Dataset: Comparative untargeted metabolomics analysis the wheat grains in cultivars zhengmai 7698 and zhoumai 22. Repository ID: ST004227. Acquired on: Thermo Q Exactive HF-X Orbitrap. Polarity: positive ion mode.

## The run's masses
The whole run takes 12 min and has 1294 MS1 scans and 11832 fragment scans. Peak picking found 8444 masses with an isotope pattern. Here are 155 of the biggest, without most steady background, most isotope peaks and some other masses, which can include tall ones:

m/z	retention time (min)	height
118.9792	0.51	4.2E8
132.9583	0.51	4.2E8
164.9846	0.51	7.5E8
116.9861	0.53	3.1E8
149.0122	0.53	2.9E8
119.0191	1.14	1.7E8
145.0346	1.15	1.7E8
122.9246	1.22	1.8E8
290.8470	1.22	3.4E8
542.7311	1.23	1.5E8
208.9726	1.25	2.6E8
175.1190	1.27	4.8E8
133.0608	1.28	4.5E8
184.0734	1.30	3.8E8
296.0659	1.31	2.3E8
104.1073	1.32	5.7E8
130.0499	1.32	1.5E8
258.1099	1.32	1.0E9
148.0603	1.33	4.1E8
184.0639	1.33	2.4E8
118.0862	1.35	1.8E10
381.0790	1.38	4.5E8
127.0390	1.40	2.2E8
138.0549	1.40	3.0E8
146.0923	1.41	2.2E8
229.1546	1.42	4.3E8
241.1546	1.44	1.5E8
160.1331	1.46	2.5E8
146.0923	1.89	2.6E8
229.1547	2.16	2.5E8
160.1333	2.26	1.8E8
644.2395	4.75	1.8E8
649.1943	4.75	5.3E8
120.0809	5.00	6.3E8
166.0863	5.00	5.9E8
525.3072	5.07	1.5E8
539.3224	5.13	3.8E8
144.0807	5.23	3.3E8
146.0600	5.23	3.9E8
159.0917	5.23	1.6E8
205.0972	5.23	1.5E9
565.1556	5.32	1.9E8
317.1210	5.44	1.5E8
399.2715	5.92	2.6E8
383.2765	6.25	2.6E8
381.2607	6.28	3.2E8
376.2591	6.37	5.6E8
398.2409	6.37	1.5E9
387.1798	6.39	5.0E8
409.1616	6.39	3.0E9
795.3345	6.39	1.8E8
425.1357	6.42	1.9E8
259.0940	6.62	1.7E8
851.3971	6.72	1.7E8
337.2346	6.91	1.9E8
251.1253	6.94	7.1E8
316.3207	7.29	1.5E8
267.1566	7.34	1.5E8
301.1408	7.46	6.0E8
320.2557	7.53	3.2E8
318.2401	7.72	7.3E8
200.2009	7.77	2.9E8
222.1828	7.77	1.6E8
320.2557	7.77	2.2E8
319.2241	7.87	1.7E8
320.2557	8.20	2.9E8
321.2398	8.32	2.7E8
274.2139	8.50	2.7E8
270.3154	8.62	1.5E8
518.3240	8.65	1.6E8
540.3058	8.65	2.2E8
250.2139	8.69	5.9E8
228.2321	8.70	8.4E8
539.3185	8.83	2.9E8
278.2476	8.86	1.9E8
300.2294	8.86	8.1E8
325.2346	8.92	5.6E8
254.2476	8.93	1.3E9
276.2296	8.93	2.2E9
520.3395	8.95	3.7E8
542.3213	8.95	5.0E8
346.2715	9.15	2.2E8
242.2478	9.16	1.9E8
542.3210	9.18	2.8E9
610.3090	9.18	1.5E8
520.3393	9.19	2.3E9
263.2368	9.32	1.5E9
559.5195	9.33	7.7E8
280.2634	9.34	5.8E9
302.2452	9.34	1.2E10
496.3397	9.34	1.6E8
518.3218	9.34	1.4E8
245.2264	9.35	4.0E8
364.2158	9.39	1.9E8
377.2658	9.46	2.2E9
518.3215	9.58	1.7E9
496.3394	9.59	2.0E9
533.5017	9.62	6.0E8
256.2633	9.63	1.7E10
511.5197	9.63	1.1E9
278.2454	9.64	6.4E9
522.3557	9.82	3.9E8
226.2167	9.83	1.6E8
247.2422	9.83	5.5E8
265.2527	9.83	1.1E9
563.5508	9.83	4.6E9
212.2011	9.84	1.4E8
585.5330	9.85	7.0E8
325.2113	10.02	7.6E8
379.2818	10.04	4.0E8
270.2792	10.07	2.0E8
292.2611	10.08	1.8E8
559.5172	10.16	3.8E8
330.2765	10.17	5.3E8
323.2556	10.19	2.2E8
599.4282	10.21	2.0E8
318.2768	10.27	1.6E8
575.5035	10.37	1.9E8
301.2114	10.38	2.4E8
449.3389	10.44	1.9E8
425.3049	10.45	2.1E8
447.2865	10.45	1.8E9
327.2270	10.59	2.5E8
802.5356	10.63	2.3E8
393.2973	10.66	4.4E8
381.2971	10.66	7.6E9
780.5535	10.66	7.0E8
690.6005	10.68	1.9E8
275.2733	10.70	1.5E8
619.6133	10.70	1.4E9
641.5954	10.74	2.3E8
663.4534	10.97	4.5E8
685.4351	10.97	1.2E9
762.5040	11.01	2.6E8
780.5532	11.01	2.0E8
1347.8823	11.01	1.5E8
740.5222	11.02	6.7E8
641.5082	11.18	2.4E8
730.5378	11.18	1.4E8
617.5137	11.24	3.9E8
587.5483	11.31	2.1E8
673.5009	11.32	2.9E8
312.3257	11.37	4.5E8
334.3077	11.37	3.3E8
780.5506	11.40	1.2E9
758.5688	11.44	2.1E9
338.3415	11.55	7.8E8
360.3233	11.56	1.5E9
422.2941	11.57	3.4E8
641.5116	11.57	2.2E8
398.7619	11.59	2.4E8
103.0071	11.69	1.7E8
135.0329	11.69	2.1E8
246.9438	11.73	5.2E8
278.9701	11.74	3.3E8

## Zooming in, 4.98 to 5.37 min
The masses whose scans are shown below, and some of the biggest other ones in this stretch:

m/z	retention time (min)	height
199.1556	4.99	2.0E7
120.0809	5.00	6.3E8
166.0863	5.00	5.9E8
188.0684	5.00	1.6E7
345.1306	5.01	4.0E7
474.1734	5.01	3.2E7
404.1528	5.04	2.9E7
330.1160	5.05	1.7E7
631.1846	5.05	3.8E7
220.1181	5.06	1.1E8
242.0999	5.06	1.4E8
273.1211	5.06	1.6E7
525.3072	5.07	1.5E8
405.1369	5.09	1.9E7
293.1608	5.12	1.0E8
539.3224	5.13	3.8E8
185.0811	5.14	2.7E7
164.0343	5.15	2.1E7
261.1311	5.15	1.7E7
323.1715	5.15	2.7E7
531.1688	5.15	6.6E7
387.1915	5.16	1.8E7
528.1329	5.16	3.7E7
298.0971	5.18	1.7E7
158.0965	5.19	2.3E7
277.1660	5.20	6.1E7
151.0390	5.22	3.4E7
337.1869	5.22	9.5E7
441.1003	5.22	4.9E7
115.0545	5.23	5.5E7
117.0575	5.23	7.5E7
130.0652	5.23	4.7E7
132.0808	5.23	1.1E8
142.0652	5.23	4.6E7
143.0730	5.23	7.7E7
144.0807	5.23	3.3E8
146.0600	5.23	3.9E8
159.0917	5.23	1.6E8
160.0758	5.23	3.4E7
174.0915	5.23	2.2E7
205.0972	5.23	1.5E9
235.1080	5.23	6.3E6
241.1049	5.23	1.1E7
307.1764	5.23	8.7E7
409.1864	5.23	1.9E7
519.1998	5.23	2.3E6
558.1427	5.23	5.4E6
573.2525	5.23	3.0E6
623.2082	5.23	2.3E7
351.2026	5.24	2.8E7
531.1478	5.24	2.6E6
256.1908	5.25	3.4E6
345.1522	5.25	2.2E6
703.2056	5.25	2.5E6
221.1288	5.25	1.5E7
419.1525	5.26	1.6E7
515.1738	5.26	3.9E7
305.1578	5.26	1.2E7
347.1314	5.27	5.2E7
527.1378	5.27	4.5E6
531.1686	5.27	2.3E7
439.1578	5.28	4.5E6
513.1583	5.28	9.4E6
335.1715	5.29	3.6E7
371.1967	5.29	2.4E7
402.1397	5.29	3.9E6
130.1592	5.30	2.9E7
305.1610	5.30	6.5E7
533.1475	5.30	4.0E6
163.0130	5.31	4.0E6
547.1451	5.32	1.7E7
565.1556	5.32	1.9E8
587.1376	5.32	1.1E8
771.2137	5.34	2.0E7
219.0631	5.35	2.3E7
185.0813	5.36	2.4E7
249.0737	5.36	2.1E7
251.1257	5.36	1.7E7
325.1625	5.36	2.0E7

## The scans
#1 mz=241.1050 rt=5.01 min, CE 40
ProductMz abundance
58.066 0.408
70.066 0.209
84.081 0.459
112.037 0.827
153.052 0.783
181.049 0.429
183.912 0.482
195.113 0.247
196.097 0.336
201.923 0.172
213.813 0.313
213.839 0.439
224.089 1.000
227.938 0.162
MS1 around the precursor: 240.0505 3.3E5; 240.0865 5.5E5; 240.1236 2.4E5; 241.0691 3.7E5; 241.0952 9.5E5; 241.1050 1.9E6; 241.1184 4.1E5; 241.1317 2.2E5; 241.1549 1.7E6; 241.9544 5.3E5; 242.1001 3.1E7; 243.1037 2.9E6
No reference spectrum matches. No formula scored well. By mass alone: 84.081 C5H10N+, 70.066 C4H8N+, 58.066 C3H8N+. The spectrum may be mixed.

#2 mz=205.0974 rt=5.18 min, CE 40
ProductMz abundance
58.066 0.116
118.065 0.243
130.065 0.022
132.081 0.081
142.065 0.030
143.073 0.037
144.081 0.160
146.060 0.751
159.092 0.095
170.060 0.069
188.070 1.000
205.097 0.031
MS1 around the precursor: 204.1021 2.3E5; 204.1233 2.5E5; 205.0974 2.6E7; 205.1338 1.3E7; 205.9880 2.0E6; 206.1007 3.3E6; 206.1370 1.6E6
Putatively Tryptophan (C11H12N2O2, [M+H]+): NC(Cc1c[nH]c2ccccc12)C(=O)O The isomer O=C(O)CNCc1c[nH]c2ccccc12 fits about as well.

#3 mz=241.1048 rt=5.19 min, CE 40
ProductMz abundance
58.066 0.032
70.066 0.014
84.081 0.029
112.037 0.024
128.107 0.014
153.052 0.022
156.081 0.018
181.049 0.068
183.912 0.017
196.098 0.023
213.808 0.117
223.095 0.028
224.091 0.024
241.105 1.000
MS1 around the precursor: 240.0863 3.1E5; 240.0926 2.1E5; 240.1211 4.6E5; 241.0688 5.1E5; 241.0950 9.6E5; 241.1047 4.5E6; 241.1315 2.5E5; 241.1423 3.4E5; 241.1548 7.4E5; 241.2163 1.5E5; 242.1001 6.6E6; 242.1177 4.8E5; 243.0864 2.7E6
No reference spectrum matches. No formula scored well. Mass differences fit H2O to 223.095. By mass alone: 84.081 C5H10N+, 70.066 C4H8N+, 58.066 C3H8N+.

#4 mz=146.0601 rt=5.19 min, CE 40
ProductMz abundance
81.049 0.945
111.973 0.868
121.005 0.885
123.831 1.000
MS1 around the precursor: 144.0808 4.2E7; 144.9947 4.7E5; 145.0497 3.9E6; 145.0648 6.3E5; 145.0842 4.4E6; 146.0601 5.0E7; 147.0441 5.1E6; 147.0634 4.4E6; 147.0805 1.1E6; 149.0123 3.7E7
Best ion formula, uncertain: C9H8NO+. May be an in-source fragment. Much of the strong signal is not assigned to this ion.

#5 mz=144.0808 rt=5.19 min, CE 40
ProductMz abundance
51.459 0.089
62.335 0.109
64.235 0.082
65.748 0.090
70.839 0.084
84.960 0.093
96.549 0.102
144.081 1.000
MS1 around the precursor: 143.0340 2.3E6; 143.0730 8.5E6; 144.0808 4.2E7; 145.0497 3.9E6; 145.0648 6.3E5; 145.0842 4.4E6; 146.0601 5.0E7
The ion is C10H10N+. May be an in-source fragment.

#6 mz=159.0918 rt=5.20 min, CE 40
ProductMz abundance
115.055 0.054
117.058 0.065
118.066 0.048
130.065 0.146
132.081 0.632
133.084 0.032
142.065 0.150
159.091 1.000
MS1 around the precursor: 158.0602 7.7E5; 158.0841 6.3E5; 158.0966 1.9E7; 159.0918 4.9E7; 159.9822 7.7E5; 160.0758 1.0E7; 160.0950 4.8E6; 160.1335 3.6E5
The ion is C10H11N2+. Confidence 1.00.

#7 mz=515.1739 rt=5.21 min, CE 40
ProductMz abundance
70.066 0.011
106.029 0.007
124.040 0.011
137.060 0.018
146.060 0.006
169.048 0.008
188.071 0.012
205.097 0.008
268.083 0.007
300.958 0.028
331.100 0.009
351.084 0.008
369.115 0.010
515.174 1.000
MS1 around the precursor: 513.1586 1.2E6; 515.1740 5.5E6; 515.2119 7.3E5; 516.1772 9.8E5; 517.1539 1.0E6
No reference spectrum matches. No formula scored well. By mass alone: 124.040 C6H6NO2+, 70.066 C4H8N+.

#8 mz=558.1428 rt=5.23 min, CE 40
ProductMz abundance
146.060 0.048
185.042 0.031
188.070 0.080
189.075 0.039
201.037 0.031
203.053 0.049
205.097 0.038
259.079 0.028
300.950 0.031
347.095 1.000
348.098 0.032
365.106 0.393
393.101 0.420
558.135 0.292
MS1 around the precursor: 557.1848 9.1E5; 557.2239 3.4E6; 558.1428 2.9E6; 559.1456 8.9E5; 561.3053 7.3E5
C21H29NNaO15+; most likely C21H29NO15 as [M+Na]+. No structure assigned. Confidence 0.94.
Ranked candidates for C21H29NO15 [M+Na]+: COc1ccc2c(c1)OC(OC1OC(COC3OC(CO)C(O)C(O)C3O)C(O)C(O)C1O)C(=O)N2O (in silico) 0.07; COc1ccc2c(c1)OC(OC1OC(CO)C(OC3OC(CO)C(O)C(O)C3O)C(O)C1O)C(=O)N2O (in silico) 0.05; other 0.88

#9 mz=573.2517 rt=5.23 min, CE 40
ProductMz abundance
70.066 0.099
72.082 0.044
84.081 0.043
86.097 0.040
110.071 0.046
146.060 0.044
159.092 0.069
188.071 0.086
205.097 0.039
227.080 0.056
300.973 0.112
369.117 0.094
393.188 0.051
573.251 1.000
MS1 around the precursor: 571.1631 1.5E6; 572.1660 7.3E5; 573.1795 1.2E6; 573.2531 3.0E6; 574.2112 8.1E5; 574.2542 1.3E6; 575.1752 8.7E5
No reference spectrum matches. No formula scored well. Mass differences fit C6H12O6 to 393.188. By mass alone: 159.092 C10H11N2+, 110.071 C5H8N3+, 84.081 C5H10N+, 72.082 C4H10N+, 70.066 C4H8N+.

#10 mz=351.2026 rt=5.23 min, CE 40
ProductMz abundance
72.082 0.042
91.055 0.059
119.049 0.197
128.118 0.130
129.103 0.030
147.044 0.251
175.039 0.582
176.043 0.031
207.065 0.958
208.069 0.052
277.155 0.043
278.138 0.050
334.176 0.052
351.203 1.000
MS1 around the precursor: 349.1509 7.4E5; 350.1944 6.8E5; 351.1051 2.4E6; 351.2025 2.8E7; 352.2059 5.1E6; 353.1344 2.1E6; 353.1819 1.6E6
Peaks explained: 207.065 C11H11O4+, 175.039 C10H7O3+, 147.044 C9H7O2+, 119.049 C8H7O+. C17H27N4O4+; most likely C17H26N4O4 as [M+H]+. No structure assigned. Confidence 0.84.
Ranked candidates for C17H26N4O4 [M+H]+: CNC(=N)NCCCCNC(=O)C=Cc1cc(OC)c(O)c(OC)c1 (in silico) 0.11; other 0.89

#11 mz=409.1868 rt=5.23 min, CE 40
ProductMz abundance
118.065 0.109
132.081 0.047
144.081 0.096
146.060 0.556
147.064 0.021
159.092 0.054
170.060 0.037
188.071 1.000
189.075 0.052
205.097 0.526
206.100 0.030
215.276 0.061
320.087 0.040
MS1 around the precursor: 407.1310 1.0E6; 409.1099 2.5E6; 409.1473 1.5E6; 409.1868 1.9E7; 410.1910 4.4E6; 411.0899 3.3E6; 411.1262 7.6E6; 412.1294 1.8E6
Appears at about the same time as scan 2, and the two masses fit one molecule, C11H12N2O2, as [M+H]+ there and [2M+H]+ here. The ion is then C22H25N4O4+.

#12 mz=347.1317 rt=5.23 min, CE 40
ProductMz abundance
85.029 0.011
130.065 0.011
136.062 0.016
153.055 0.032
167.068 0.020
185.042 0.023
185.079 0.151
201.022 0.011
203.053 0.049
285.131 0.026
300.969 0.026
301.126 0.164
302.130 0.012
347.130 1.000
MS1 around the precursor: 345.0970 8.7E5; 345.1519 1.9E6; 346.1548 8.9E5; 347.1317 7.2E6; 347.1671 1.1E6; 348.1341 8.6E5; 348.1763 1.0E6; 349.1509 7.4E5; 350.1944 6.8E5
Peaks explained: 301.126 C12H22NaO7+, 185.079 C7H14NaO4+. C13H24NaO9+; most likely C13H24O9 as [M+Na]+. No structure assigned. Confidence 0.95.

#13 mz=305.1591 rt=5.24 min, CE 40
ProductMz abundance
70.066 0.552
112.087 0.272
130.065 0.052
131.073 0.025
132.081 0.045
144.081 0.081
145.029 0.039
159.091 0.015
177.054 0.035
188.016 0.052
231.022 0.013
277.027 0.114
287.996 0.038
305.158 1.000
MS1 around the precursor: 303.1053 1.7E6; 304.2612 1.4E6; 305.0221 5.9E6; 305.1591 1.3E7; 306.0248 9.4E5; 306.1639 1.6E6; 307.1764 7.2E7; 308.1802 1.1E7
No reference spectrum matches. No formula scored well. By mass alone: 144.081 C10H10N+, 132.081 C9H10N+, 130.065 C9H8N+, 112.087 C5H10N3+, 70.066 C4H8N+.

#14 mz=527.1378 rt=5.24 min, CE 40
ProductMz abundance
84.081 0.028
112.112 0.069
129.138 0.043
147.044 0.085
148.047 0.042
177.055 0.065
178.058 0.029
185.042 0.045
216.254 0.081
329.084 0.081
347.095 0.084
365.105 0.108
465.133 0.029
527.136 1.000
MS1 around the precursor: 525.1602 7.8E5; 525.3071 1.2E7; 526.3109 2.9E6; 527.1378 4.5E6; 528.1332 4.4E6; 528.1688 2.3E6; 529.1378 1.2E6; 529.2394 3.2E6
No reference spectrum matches. No formula scored well. By mass alone: 112.112 C7H14N+, 84.081 C5H10N+.

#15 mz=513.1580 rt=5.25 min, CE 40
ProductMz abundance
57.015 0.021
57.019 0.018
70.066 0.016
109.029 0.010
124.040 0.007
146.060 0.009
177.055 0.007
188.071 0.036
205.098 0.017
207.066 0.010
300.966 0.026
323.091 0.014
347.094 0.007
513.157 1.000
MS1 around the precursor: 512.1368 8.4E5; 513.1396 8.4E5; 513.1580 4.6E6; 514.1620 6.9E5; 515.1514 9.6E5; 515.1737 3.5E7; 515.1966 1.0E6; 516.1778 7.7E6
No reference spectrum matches. No formula scored well. By mass alone: 124.040 C6H6NO2+, 109.029 C6H5O2+, 70.066 C4H8N+.

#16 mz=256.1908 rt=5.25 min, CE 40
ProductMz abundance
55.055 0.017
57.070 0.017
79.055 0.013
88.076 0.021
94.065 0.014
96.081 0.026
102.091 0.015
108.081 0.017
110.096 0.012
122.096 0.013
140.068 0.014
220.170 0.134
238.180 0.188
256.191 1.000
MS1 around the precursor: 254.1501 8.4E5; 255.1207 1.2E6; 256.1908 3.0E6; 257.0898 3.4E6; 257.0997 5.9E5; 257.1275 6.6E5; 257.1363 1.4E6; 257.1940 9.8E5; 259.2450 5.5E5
The ion is C14H26NO3+. Confidence 1.00.

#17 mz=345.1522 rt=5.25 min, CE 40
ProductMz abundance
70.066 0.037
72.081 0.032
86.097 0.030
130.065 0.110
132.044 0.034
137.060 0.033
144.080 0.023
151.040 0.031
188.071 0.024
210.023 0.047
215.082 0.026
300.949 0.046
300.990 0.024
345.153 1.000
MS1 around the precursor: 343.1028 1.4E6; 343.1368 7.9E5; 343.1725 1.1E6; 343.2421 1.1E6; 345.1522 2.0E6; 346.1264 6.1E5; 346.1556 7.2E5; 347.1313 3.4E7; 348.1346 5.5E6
C15H22N4NaO4+; most likely C15H22N4O4 as [M+Na]+. No structure assigned. Another ion of the same compound would help confirm this. Confidence 0.76.

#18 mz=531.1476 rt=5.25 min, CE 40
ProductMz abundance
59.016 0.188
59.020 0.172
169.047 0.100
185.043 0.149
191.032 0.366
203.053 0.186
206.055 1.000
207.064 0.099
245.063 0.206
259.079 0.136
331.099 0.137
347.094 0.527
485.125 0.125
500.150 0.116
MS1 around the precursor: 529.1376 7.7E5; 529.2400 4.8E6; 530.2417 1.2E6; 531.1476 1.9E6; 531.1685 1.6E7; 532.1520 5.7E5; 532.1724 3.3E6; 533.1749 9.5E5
Best ion formula, uncertain: C24H28NaO12+. Confidence 0.69. The spectrum may be mixed.

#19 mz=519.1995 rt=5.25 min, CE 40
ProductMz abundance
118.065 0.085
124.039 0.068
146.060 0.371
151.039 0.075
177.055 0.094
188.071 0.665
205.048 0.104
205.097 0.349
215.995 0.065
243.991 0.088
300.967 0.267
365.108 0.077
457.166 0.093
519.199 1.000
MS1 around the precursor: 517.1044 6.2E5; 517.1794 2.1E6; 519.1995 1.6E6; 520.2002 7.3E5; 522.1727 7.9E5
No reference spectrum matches. No formula scored well. By mass alone: 118.065 C8H8N+.

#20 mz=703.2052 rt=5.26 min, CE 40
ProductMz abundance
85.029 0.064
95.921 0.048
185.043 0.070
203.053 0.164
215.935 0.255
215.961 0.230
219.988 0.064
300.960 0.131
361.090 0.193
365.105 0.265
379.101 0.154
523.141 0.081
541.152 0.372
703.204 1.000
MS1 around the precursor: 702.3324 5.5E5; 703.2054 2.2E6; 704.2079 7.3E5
Peaks explained: 541.152 C22H30NaO14+, 379.101 C16H20NaO9+, 365.105 C12H22NaO11+, 361.090 C16H18NaO8+, 203.053 C6H12NaO6+, 185.043 C6H10NaO5+. [M+Na]+ of C28H40O19; a weak lead is COc1cc(C=CC(=O)OCC2OC(OC3(CO)OC(CO)C(O)C3O)C(O)C(O)C2OC2OC(CO)C(O)C(O)C2O)ccc1O or something close to it. Confidence 0.51.

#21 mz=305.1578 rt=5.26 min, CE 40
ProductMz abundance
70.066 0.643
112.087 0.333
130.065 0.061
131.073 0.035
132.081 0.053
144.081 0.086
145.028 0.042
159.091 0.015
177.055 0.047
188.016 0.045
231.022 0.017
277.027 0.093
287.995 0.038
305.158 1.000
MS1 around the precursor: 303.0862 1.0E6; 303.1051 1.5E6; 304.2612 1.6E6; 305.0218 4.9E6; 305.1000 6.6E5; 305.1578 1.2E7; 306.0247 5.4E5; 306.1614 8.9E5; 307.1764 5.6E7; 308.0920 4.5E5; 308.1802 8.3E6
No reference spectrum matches. Tentative formulas, best first: C10H21N6O5+ 0.24. By mass alone: 132.081 C9H10N+, 112.087 C5H10N3+, 70.066 C4H8N+.

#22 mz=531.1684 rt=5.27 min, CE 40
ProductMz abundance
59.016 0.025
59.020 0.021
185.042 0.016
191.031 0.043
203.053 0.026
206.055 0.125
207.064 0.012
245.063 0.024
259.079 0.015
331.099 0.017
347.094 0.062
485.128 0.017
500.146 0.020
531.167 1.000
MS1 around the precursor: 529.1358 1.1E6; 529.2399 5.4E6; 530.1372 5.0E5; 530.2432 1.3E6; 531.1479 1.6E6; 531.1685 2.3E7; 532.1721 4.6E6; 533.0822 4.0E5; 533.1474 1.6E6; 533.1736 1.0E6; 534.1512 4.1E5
C21H32NaO14+; most likely C21H32O14 as [M+Na]+. No structure assigned. Confidence 1.00.

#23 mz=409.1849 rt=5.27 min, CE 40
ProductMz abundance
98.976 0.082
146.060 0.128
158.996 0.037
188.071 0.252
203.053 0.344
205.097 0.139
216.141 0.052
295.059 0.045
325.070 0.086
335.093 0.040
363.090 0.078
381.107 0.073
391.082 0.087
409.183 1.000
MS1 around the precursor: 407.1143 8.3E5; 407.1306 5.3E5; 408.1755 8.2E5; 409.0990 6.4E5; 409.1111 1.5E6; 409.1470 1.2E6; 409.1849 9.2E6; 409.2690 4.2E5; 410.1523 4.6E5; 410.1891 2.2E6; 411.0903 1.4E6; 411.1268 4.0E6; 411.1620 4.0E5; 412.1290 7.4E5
Appears at about the same time as scan 2, and the two masses fit one molecule, C11H12N2O2, as [M+H]+ there and [2M+H]+ here. From this scan alone: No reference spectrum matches. No formula scored well.

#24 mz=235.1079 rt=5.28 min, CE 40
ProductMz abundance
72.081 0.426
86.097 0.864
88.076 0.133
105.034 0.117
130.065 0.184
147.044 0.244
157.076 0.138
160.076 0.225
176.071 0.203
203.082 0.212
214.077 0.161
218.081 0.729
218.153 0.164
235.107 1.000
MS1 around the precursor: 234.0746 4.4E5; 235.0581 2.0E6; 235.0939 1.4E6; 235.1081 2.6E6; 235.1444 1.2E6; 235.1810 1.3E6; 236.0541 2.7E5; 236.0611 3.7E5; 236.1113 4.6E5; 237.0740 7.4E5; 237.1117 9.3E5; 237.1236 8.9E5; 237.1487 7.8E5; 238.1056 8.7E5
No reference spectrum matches. Tentative formulas, best first: C12H15N2O3+ 0.97. Top candidate: [M+H]+ of C12H14N2O3. Mass differences fit NH3 to 218.081. By mass alone: 157.076 C10H9N2+, 130.065 C9H8N+, 88.076 C4H10NO+, 86.097 C5H12N+, 72.081 C4H10N+. The spectrum may be mixed.

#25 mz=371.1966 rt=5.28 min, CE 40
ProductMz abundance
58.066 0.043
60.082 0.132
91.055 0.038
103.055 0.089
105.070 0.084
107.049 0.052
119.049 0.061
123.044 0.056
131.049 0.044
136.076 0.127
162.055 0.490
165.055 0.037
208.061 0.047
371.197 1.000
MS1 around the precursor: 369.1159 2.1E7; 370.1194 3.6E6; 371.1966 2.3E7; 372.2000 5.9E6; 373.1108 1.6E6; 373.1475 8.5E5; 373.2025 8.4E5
The ion is C21H27N2O4+. Confidence 0.99.

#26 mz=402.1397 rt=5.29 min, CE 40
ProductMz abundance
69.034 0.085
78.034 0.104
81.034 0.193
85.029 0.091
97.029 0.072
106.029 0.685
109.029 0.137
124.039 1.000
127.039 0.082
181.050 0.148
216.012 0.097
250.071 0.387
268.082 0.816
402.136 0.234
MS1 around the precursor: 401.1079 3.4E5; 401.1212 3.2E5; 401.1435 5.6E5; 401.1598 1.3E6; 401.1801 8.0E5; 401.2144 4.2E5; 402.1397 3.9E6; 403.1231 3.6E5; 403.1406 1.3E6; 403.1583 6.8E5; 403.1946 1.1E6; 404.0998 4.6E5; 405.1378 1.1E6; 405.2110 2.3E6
Best ion formula, uncertain: C17H24NO10+. Confidence 0.81.

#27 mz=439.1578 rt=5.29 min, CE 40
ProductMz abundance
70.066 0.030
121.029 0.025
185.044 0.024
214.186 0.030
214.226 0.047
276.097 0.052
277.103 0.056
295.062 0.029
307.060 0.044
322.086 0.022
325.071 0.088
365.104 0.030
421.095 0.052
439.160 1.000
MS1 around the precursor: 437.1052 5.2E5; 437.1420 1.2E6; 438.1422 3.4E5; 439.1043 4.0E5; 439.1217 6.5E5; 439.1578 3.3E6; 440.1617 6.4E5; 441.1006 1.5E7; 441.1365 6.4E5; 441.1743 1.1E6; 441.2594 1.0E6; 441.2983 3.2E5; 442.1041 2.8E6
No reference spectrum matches. No formula scored well. By mass alone: 70.066 C4H8N+.

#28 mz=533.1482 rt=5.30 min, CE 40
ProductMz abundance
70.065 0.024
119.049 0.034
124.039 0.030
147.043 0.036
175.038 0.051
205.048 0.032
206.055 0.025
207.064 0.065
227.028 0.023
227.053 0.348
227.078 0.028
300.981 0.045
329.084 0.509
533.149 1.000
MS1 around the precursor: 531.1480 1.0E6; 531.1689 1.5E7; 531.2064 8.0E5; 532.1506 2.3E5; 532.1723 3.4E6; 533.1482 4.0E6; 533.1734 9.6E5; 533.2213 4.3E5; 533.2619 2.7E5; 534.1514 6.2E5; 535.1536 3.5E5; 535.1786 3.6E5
Fragment formulas: 329.084 C12H18NaO9+, 227.053 C8H12NaO6+. Best ion formula, uncertain: C20H30NaO15+. Confidence 0.61.
Ranked candidates for C20H30O15 [M+Na]+: CC(=O)OCC1OC(OC2(COC(C)=O)OC(CO)C(O)C2O)C(OC(C)=O)C(OC(C)=O)C1O 0.09; CC(=O)OCC1OC(OC2(COC(C)=O)OC(CO)C(O)C2O)C(OC(C)=O)C(O)C1OC(C)=O 0.07; other 0.84

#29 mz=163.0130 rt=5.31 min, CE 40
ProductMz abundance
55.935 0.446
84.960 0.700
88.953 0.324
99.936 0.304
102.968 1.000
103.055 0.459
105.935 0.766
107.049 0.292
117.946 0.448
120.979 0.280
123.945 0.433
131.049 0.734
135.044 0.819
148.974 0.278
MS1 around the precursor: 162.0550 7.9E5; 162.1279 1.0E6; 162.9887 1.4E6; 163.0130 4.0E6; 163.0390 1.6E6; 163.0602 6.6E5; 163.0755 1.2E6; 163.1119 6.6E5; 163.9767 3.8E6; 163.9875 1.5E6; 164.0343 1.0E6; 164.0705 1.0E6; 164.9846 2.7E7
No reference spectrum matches. No formula scored well. The spectrum may be mixed.

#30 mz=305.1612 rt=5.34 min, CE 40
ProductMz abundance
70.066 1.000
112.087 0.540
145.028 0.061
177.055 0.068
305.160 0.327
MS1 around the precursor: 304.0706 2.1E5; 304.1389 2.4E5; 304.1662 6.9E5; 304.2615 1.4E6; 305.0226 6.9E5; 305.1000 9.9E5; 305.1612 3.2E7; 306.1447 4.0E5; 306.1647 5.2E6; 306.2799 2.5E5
Best ion formula, uncertain: C15H21N4O3+. Confidence 0.54.
Ranked candidates for C15H20N4O3 [M+H]+: COc1cc(C=CC(=O)NC2CCCN2C(=N)N)ccc1O (in silico) 0.13; other 0.87

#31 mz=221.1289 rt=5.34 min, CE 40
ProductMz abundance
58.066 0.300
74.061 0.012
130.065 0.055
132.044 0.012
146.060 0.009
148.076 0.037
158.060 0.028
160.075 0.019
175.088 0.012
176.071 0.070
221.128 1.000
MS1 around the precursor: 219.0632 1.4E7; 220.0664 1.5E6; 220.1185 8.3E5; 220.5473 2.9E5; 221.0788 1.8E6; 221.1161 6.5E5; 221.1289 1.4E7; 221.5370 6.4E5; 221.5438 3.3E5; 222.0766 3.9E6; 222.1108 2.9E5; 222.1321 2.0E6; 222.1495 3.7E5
Fragments: 176.071 C10H10NO2+, 130.065 C9H8N+, 58.066 C3H8N+. C12H17N2O2+; most likely C12H16N2O2 as [M+H]+. No structure assigned. Confidence 0.78.
Ranked candidates for C12H16N2O2 [M+H]+: O=c1cccc2n1CC1CC2CN(CO)C1 0.46; C[N+]1([O-])CC2CC(C1)c1cccc(=O)n1C2 0.03; other 0.51

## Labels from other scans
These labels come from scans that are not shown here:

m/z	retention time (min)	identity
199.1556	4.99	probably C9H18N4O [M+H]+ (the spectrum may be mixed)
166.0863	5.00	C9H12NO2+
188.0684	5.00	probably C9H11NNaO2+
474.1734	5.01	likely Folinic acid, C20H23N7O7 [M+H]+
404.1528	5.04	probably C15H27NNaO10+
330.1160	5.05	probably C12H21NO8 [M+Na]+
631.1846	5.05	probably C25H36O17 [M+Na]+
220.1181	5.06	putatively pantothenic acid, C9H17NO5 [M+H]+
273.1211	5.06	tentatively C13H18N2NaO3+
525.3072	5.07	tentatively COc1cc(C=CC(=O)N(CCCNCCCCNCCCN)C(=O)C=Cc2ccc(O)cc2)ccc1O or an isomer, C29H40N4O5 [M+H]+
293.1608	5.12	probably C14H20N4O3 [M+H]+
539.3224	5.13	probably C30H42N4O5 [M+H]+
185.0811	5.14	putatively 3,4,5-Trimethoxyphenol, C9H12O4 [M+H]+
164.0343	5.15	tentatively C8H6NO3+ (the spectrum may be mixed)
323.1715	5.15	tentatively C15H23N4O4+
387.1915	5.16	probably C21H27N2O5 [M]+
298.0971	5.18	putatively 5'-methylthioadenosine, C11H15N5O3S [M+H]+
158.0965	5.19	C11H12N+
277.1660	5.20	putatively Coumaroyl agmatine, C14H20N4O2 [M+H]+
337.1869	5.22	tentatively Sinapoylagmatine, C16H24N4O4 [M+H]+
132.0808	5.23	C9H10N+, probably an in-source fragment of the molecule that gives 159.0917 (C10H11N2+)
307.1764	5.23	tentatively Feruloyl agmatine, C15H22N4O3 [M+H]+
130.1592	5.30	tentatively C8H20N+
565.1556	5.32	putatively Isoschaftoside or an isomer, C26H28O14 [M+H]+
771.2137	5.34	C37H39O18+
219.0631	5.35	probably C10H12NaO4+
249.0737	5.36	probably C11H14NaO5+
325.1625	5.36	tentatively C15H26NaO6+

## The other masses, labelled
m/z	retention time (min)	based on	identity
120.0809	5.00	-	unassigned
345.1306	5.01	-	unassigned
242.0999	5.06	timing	probably [M+Na]+ of the molecule that gives 220.1181 (putatively pantothenic acid)
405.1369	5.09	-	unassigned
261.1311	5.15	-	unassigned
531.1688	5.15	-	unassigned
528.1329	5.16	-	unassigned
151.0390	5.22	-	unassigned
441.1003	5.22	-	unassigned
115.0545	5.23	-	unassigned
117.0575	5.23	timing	probably an in-source fragment of the molecule that gives 159.0917 (C10H11N2+)
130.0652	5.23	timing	probably an in-source fragment of the molecule that gives 159.0917 (C10H11N2+)
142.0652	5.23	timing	probably an in-source fragment of the molecule that gives 159.0917 (C10H11N2+)
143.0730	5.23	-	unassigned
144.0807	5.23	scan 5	probably C10H10N+
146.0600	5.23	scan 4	tentatively C9H8NO+ (the spectrum may be mixed)
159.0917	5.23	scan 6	C10H11N2+
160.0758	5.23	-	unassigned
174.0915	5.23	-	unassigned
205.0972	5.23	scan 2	putatively Tryptophan or an isomer, C11H12N2O2 [M+H]+
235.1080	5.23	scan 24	unassigned
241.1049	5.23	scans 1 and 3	unassigned
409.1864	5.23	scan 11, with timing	probably [2M+H]+ of the molecule that gives 205.0972 (putatively Tryptophan or an isomer)
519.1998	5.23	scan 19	unassigned
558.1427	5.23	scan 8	probably C21H29NO15 [M+Na]+
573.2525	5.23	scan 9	unassigned
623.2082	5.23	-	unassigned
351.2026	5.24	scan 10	probably C17H26N4O4 [M+H]+
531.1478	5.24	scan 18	tentatively C24H28NaO12+ (the spectrum may be mixed)
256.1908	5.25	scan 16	C14H26NO3+
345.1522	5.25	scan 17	probably C15H22N4O4 [M+Na]+
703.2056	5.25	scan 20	tentatively COc1cc(C=CC(=O)OCC2OC(OC3(CO)OC(CO)C(O)C3O)C(O)C(O)C2OC2OC(CO)C(O)C(O)C2O)ccc1O or an isomer, C28H40O19 [M+Na]+
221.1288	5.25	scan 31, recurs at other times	probably C12H16N2O2 [M+H]+ (perhaps background, or a peak's tail)
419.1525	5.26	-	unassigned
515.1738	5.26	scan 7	unassigned
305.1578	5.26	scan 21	unassigned
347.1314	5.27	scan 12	probably C13H24O9 [M+Na]+
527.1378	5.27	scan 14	unassigned
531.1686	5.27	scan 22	probably C21H32O14 [M+Na]+
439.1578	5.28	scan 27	unassigned
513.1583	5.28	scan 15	unassigned
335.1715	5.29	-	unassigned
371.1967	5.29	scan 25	C21H27N2O4+
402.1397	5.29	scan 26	tentatively C17H24NO10+
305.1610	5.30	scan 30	tentatively C15H21N4O3+
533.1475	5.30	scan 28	tentatively C20H30NaO15+
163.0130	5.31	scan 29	unassigned
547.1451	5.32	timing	probably [M+H-H2O]+ of the molecule that gives 565.1556 (putatively Isoschaftoside or an isomer)
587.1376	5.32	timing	probably [M+Na]+ of the molecule that gives 565.1556 (putatively Isoschaftoside or an isomer)
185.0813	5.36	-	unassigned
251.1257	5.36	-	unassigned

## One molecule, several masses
- At 5.06 min, 2 masses probably come from one molecule, putatively pantothenic acid (C9H17NO5): 220.1181 [M+H]+ and 242.0999 [M+Na]+.
- At 5.23 min, 2 masses probably come from one molecule, putatively Tryptophan or an isomer (C11H12N2O2): 205.0972 [M+H]+ and 409.1864 [2M+H]+.
- At 5.32 min, 3 masses probably come from one molecule, putatively Isoschaftoside or an isomer (C26H28O14): 565.1556 [M+H]+, 587.1376 [M+Na]+ and 547.1451 [M+H-H2O]+.